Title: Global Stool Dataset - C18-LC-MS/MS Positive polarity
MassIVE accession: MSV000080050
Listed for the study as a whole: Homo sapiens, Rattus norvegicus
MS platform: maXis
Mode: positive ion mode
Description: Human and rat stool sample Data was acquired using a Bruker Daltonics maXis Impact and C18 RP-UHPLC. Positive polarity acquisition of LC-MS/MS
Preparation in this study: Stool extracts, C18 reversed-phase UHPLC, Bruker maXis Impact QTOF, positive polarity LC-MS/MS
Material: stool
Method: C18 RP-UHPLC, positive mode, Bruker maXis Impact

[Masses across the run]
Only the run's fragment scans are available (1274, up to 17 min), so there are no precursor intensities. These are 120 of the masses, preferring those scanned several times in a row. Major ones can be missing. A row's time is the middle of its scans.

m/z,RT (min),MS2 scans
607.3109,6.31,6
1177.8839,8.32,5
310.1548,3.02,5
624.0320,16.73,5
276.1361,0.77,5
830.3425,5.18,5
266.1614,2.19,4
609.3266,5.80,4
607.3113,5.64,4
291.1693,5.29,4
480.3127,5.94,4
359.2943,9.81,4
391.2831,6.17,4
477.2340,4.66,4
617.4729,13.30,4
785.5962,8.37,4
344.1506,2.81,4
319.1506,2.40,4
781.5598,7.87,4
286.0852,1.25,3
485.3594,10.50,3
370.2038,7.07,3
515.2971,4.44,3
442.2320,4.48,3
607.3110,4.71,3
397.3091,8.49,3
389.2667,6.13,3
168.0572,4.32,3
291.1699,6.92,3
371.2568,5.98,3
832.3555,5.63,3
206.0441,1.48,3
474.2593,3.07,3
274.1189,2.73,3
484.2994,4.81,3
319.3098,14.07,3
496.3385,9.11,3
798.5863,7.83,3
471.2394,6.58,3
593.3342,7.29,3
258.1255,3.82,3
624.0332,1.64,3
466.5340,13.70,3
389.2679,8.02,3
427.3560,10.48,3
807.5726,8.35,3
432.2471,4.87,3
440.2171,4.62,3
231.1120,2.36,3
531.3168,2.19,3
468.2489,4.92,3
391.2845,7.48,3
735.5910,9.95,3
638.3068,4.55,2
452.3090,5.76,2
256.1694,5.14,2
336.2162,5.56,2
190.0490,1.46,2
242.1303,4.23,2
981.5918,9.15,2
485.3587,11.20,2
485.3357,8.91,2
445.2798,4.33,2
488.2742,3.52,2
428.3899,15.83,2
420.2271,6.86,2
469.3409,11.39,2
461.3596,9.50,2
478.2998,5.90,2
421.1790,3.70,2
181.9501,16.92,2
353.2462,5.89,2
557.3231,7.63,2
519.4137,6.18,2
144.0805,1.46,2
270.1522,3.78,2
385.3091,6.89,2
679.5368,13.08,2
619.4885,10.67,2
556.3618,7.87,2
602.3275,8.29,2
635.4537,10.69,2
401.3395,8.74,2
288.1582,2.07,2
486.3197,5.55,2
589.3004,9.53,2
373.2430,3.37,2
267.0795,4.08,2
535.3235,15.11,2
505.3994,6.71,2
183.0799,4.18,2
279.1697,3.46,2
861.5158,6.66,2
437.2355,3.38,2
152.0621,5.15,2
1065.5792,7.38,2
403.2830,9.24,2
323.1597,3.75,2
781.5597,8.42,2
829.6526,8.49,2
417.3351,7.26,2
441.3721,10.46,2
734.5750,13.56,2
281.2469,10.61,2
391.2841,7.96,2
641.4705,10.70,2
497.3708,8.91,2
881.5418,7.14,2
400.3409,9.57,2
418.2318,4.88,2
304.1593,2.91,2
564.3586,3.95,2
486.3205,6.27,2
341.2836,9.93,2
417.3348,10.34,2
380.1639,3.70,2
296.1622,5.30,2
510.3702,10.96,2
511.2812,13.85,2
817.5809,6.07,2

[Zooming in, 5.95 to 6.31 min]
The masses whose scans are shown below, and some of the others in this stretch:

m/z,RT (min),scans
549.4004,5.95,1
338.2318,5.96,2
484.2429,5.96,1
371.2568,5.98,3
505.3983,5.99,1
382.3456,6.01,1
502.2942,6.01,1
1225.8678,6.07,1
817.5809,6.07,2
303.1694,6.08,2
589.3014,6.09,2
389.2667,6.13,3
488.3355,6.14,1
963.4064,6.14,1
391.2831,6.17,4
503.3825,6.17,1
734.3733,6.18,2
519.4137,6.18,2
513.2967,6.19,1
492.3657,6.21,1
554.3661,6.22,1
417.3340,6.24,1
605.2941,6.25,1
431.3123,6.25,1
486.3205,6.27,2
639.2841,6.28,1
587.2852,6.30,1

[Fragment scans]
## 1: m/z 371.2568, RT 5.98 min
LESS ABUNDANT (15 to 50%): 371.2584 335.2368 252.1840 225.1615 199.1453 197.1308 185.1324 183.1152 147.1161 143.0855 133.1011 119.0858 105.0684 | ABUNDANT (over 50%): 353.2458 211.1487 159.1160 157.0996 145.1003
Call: Ion formula C24H35O3+; adduct and structure open. Estimated probability 1.00. Class: Steroids and steroid derivatives.
Peak assignments:
  371.2584 C24H35O3+ (precursor)
  353.2458 C24H33O2+
  335.2368 C24H31O+
  225.1615 C17H21+
  197.1308 C15H17+
  185.1324 C14H17+
  183.1152 C14H15+
  159.1160 C12H15+
  157.0996 C12H13+
  147.1161 C11H15+
  145.1003 C11H13+
  143.0855 C11H11+
  133.1011 C10H13+
  119.0858 C9H11+

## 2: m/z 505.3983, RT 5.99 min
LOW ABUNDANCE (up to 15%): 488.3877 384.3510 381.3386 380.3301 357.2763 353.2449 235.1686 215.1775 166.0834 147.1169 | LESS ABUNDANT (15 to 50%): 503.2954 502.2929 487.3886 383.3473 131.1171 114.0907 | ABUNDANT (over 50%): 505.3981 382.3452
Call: C30H53N2O4+; most likely C30H52N2O4 as [M+H]+. No structure assigned. Estimated probability 0.71. Class: Steroids and steroid derivatives.
Chance of each structure for C30H52N2O4 [M+H]+:
  N-epsilon-Lithocholyllysine, CC(CCC(=O)NCCCCC(N)C(=O)O)C1CCC2C3CCC4CC(O)CCC4(C)C3CCC12C 0.14
  CC(CCC(=O)NCCCCCC(N)=O)C1CCC2C3C(O)CC4CC(O)CCC4(C)C3CCC12C 0.12
  CC(=O)NCCCCNC(=O)CCC(C)C1CCC2C3CC(O)C4CC(O)CCC4(C)C3CCC12C (in silico) 0.05
  CC(CCC(=O)N1CCN(CCO)CC1)C1CCC2C3CCC4CC(O)CCC4(C)C3CC(O)C12C 0.04
  CC(=O)NCCCCNC(=O)CCC(C)C1CCC2C3CCC4CC(O)CCC4(C)C3CC(O)C12C (in silico) 0.04
  none of these 0.61
Peak assignments:
  505.3981 C30H53N2O4+ (precursor)
  487.3886 C30H51N2O3+
  382.3452 C27H44N+
  380.3301 C27H42N+
  357.2763 C24H37O2+
  235.1686 C15H23O2+
  215.1775 C16H23+
  147.1169 C11H15+
  131.1171 C6H15N2O+
  114.0907 C6H12NO+

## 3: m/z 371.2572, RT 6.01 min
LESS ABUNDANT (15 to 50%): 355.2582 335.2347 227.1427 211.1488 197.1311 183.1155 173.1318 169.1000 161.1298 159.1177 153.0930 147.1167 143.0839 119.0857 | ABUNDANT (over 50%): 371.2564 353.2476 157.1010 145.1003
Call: Ion formula C24H35O3+; adduct and structure open. Estimated probability 1.00. Class: Steroids and steroid derivatives.
Peak assignments:
  371.2564 C24H35O3+ (precursor)
  353.2476 C24H33O2+
  335.2347 C24H31O+
  227.1427 C16H19O+
  197.1311 C15H17+
  183.1155 C14H15+
  173.1318 C13H17+
  169.1000 C13H13+
  157.1010 C12H13+
  147.1167 C11H15+
  145.1003 C11H13+
  143.0839 C11H11+
  119.0857 C9H11+

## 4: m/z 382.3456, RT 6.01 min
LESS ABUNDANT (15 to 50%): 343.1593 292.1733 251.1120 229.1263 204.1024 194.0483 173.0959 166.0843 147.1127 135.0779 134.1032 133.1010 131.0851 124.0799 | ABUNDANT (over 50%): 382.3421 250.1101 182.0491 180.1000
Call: Fragments with one fitting formula: 133.1010 C10H13+, 131.0851 C10H11+. No formula scored well. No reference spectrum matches.

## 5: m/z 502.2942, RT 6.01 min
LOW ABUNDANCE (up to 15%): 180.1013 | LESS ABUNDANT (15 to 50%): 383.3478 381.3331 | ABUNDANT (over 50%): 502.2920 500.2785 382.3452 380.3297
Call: Tentative composition C27H45NNaO4S+. Another ion of the same compound would help confirm this.

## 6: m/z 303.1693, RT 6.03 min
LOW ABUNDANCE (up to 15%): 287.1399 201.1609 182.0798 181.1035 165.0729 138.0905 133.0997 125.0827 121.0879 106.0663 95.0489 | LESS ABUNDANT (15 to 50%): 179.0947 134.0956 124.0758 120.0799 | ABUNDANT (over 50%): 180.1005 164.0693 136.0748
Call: C17H23N2O3+; most likely C17H22N2O3 as [M+H]+. No structure assigned. A better scan would help confirm this. Estimated probability 0.71.
Peak assignments:
  182.0798 C9H12NO3+
  180.1005 C10H14NO2+
  164.0693 C9H10NO2+
  138.0905 C8H12NO+
  136.0748 C8H10NO+
  134.0956 C9H12N+
  133.0997 C10H13+
  124.0758 C7H10NO+
  121.0879 C8H11N+•
  120.0799 C8H10N+
  95.0489 C6H7O+

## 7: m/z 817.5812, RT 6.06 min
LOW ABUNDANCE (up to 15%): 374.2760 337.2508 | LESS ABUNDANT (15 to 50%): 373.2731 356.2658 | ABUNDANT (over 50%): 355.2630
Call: Ion formula C48H81O10+; adduct and structure open. Estimated probability 1.00. Class: Steroids and steroid derivatives.
Peak assignments:
  373.2731 C24H37O3+
  355.2630 C24H35O2+
  337.2508 C24H33O+

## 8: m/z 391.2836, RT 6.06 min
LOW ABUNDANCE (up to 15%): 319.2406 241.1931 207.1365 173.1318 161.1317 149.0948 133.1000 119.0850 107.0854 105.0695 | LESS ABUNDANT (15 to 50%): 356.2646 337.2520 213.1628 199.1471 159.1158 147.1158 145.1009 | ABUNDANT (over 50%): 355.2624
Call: Ion formula C24H39O4+; adduct and structure open. Estimated probability 1.00. Class: Steroids and steroid derivatives.
Peak assignments:
  355.2624 C24H35O2+
  337.2520 C24H33O+
  319.2406 C24H31+
  241.1931 C18H25+
  213.1628 C16H21+
  207.1365 C13H19O2+
  199.1471 C15H19+
  173.1318 C13H17+
  161.1317 C12H17+
  159.1158 C12H15+
  149.0948 C10H13O+
  147.1158 C11H15+
  145.1009 C11H13+
  133.1000 C10H13+
  119.0850 C9H11+
  107.0854 C8H11+
  105.0695 C8H9+

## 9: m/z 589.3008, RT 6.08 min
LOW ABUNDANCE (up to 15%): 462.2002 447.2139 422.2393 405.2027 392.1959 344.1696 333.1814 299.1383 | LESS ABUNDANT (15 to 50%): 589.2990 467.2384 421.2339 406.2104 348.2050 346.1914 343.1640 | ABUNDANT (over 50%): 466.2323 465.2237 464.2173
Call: C33H41N4O6+; most likely C33H40N4O6 as [M+H]+. No structure assigned. Estimated probability 0.86. Class: Tetrapyrroles and derivatives.
Chance of each structure for C33H40N4O6 [M+H]+:
  CC=C1C(=CC2=NC(=Cc3[nH]c(CC4NC(=O)C(CC)=C4C)c(C)c3CCC(=O)O)C(CCC(=O)O)=C2C)NC(=O)C1C (in silico) 0.13
  none of these 0.87
Peak assignments:
  589.2990 C33H41N4O6+ (precursor)
  466.2323 C26H32N3O5+
  465.2237 C28H33O6+
  462.2002 C26H28N3O5+
  447.2139 C28H31O5+
  406.2104 C24H28N3O3+
  392.1959 C23H26N3O3+
  348.2050 C22H26N3O+
  343.1640 C19H23N2O4+
  299.1383 C17H19N2O3+

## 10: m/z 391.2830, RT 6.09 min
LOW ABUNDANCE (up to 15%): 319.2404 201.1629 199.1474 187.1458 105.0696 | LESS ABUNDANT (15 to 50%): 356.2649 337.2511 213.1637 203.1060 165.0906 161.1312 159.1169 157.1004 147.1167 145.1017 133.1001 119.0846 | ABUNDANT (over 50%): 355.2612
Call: Ion formula C24H39O4+; adduct and structure open. Estimated probability 1.00. Class: Steroids and steroid derivatives.
Peak assignments:
  355.2612 C24H35O2+
  337.2511 C24H33O+
  319.2404 C24H31+
  213.1637 C16H21+
  203.1060 C13H15O2+
  201.1629 C15H21+
  199.1474 C15H19+
  165.0906 C10H13O2+
  161.1312 C12H17+
  159.1169 C12H15+
  157.1004 C12H13+
  147.1167 C11H15+
  133.1001 C10H13+
  119.0846 C9H11+
  105.0696 C8H9+

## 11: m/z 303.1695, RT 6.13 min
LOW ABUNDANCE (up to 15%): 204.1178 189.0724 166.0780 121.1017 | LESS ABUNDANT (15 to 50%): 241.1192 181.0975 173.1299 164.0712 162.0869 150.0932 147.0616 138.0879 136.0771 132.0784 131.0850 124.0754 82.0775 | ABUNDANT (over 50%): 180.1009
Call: Tentative composition C17H23N2O3+.

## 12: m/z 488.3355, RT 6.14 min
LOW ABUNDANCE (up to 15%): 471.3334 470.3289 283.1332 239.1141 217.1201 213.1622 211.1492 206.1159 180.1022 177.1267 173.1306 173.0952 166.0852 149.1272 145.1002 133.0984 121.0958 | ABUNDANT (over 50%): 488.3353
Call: Tentative composition C29H46NO5+.

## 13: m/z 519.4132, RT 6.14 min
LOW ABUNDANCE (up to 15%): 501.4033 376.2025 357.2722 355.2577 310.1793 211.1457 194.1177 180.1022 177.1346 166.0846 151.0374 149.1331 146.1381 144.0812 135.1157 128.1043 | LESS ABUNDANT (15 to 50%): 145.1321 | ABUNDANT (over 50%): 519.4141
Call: [M+H]+ of C31H54N2O4; best candidate, uncertain: CC(=O)NCCCCCNC1CCC2(C)C(C1)CC(O)C1C2CCC2(C)C(C(C)CCC(=O)O)CCC12. Estimated probability 0.55. Class: Steroids and steroid derivatives.
Chance of each structure for C31H54N2O4 [M+H]+:
  CC(=O)NCCCCCNC1CCC2(C)C(C1)CC(O)C1C2CCC2(C)C(C(C)CCC(=O)O)CCC12 0.55
  CC(=O)NCCCCCNC1CCC2(C)C(CCC3C2CC(O)C2(C)C(C(C)CCC(=O)O)CCC32)C1 (in silico) 0.03
  CCC(=O)NCCCCNC1CCC2(C)C(C1)CC(O)C1C2CCC2(C)C(C(C)CCC(=O)O)CCC12 (in silico) 0.03
  none of these 0.39
Peak assignments:
  519.4141 C31H55N2O4+ (precursor)
  501.4033 C31H53N2O3+
  357.2722 C19H37N2O4+
  355.2577 C19H35N2O4+
  194.1177 C11H16NO2+
  180.1022 C10H14NO2+
  166.0846 C9H12NO2+
  151.0374 C8H7O3+
  145.1321 C7H17N2O+
  144.0812 C10H10N+
  135.1157 C10H15+

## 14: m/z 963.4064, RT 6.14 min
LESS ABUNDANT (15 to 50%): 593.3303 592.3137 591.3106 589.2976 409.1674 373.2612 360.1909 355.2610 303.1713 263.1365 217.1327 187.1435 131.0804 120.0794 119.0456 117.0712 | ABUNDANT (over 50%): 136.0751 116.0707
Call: Fragments with one fitting formula: 131.0804 C5H11N2O2+, 116.0707 C5H10NO2+. No formula scored well. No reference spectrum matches.

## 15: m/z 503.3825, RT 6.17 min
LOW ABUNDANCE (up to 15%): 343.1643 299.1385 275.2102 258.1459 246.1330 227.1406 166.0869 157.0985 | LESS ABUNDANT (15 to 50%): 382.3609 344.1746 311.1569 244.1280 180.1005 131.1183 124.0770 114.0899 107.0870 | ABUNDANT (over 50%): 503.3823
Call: Tentative composition C30H51N2O4+. A better scan would help confirm this.

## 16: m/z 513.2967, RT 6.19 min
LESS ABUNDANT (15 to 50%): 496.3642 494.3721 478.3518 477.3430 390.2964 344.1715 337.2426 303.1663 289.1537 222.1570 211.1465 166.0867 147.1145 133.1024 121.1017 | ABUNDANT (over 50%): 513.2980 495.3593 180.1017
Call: Tentative composition C29H46KO5+. Another ion of the same compound would help confirm this.

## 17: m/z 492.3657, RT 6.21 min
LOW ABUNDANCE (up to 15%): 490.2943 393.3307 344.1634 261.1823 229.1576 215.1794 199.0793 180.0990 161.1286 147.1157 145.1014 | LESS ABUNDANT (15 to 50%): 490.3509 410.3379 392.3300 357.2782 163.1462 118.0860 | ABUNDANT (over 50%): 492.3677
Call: Tentative composition C29H50NO5+. Estimated probability 0.80.
Chance of each structure for C29H49NO5 [M+H]+:
  CCOC(=O)CCNC(=O)CCC(C)C1CCC2C3C(O)CC4CC(O)CCC4(C)C3CCC12C 0.04
  COC(=O)C(C)CNC(=O)CCC(C)C1CCC2C3C(O)CC4CC(O)CCC4(C)C3CCC12C 0.04
  CCC(NC(=O)CCC(C)C1CCC2C3C(O)CC4CC(O)CCC4(C)C3CCC12C)C(=O)OC 0.03
  none of these 0.89
Peak assignments:
  492.3677 C29H50NO5+ (precursor)
  392.3300 C28H42N+
  357.2782 C24H37O2+
  261.1823 C17H25O2+
  229.1576 C16H21O+
  215.1794 C16H23+
  147.1157 C11H15+
  145.1014 C11H13+
  118.0860 C5H12NO2+

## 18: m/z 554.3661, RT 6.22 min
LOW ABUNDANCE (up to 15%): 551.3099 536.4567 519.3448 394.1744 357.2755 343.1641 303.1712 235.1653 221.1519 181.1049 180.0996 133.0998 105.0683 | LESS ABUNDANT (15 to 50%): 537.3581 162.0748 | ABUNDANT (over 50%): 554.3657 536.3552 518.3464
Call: Tentative composition C30H52NO8+. Estimated probability 0.56.
Peak assignments:
  554.3657 C30H52NO8+ (precursor)
  536.3552 C30H50NO7+
  518.3464 C30H48NO6+
  357.2755 C24H37O2+
  303.1712 C22H23O+
  221.1519 C14H21O2+
  162.0748 C6H12NO4+
  133.0998 C10H13+

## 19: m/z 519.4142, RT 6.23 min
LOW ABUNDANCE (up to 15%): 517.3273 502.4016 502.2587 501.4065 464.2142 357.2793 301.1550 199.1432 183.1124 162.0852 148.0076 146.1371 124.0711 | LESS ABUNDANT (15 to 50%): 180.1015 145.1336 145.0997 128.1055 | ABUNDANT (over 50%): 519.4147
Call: Tentative composition C31H55N2O4+.

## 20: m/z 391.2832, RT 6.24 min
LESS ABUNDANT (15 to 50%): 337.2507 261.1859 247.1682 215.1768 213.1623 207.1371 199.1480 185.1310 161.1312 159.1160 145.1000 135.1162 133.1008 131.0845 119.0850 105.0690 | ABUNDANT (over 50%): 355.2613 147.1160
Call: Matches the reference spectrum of cholic acid. Formula C24H40O5, ion [M+H-H2O]+, structure CC(CCC(=O)O)C1CCC2C3C(O)CC4CC(O)CCC4(C)C3CC(O)C12C. Alternative with the same formula: 1,3,12-Trihydroxycholan-24-oic acid (CC(CCC(=O)O)C1CCC2C3CCC4CC(O)CC(O)C4(C)C3CC(O)C12C). (Lipids and lipid-like molecules / Steroids and steroid derivatives).
Peak assignments:
  355.2613 C24H35O2+
  337.2507 C24H33O+
  247.1682 C16H23O2+
  213.1623 C16H21+
  207.1371 C13H19O2+
  199.1480 C15H19+
  185.1310 C14H17+
  161.1312 C12H17+
  159.1160 C12H15+
  147.1160 C11H15+
  145.1000 C11H13+
  135.1162 C10H15+
  133.1008 C10H13+
  131.0845 C10H11+
  119.0850 C9H11+
  105.0690 C8H9+

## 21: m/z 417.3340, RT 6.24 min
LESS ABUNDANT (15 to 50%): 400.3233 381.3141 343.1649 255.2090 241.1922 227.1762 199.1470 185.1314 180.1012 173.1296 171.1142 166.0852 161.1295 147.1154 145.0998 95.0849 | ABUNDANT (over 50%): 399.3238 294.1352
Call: Ion formula C27H45O3+; adduct and structure open. Some main peaks are unassigned, so the spectrum may be mixed.

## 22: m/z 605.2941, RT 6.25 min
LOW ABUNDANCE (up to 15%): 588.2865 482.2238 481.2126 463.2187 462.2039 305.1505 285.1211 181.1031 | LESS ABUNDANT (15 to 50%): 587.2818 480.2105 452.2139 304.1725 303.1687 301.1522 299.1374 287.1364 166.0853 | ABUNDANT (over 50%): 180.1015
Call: Tentative composition C33H41N4O7+. Estimated probability 0.76. Class: Tetrapyrroles and derivatives.
Peak assignments:
  587.2818 C33H39N4O6+
  482.2238 C26H32N3O6+
  481.2126 C30H29N2O4+
  480.2105 C26H30N3O6+
  462.2039 C31H28NO3+
  452.2139 C25H30N3O5+
  303.1687 C17H23N2O3+
  301.1522 C17H21N2O3+
  299.1374 C17H19N2O3+
  287.1364 C16H19N2O3+
  285.1211 C16H17N2O3+
  180.1015 C10H14NO2+
  166.0853 C9H12NO2+

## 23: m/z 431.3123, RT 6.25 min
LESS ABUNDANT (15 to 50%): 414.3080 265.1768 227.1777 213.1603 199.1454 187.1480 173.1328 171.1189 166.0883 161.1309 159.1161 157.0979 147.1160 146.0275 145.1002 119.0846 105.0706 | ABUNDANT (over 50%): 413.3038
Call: Tentative composition C27H43O4+.

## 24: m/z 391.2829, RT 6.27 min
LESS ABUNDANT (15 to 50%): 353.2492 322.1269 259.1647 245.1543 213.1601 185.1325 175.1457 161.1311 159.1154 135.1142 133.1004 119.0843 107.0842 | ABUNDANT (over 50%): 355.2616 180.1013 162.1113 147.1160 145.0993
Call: [M+H-H2O]+ of C24H40O5; probably cholic acid, CC(CCC(=O)O)C1CCC2C3C(O)CC4CC(O)CCC4(C)C3CC(O)C12C or a near isomer.

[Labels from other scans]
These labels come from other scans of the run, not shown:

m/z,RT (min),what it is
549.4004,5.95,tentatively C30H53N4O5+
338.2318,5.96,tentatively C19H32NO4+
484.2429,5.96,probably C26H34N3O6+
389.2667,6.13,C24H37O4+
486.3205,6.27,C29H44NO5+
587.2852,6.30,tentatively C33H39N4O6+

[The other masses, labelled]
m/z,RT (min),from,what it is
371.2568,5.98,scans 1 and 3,C24H35O3+
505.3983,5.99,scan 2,probably C30H52N2O4 [M+H]+
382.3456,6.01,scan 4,unknown
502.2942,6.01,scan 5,tentatively C27H45NNaO4S+
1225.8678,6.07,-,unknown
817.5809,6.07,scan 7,C48H81O10+
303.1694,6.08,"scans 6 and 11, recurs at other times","probably C17H22N2O3 [M+H]+ (perhaps background, or a peak's tail)"
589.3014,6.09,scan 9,probably C33H40N4O6 [M+H]+
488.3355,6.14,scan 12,tentatively C29H46NO5+
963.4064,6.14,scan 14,unknown
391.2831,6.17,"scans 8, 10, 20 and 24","putatively cholic acid or an isomer, C24H40O5 [M+H-H2O]+"
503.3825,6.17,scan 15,tentatively C30H51N2O4+
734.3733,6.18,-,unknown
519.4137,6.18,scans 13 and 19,"tentatively CC(=O)NCCCCCNC1CCC2(C)C(C1)CC(O)C1C2CCC2(C)C(C(C)CCC(=O)O)CCC12, C31H54N2O4 [M+H]+"
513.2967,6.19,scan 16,tentatively C29H46KO5+
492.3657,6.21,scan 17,tentatively C29H50NO5+
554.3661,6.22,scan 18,tentatively C30H52NO8+
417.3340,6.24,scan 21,probably C27H45O3+ (the spectrum may be mixed)
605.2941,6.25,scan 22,tentatively C33H41N4O7+
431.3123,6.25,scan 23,tentatively C27H43O4+
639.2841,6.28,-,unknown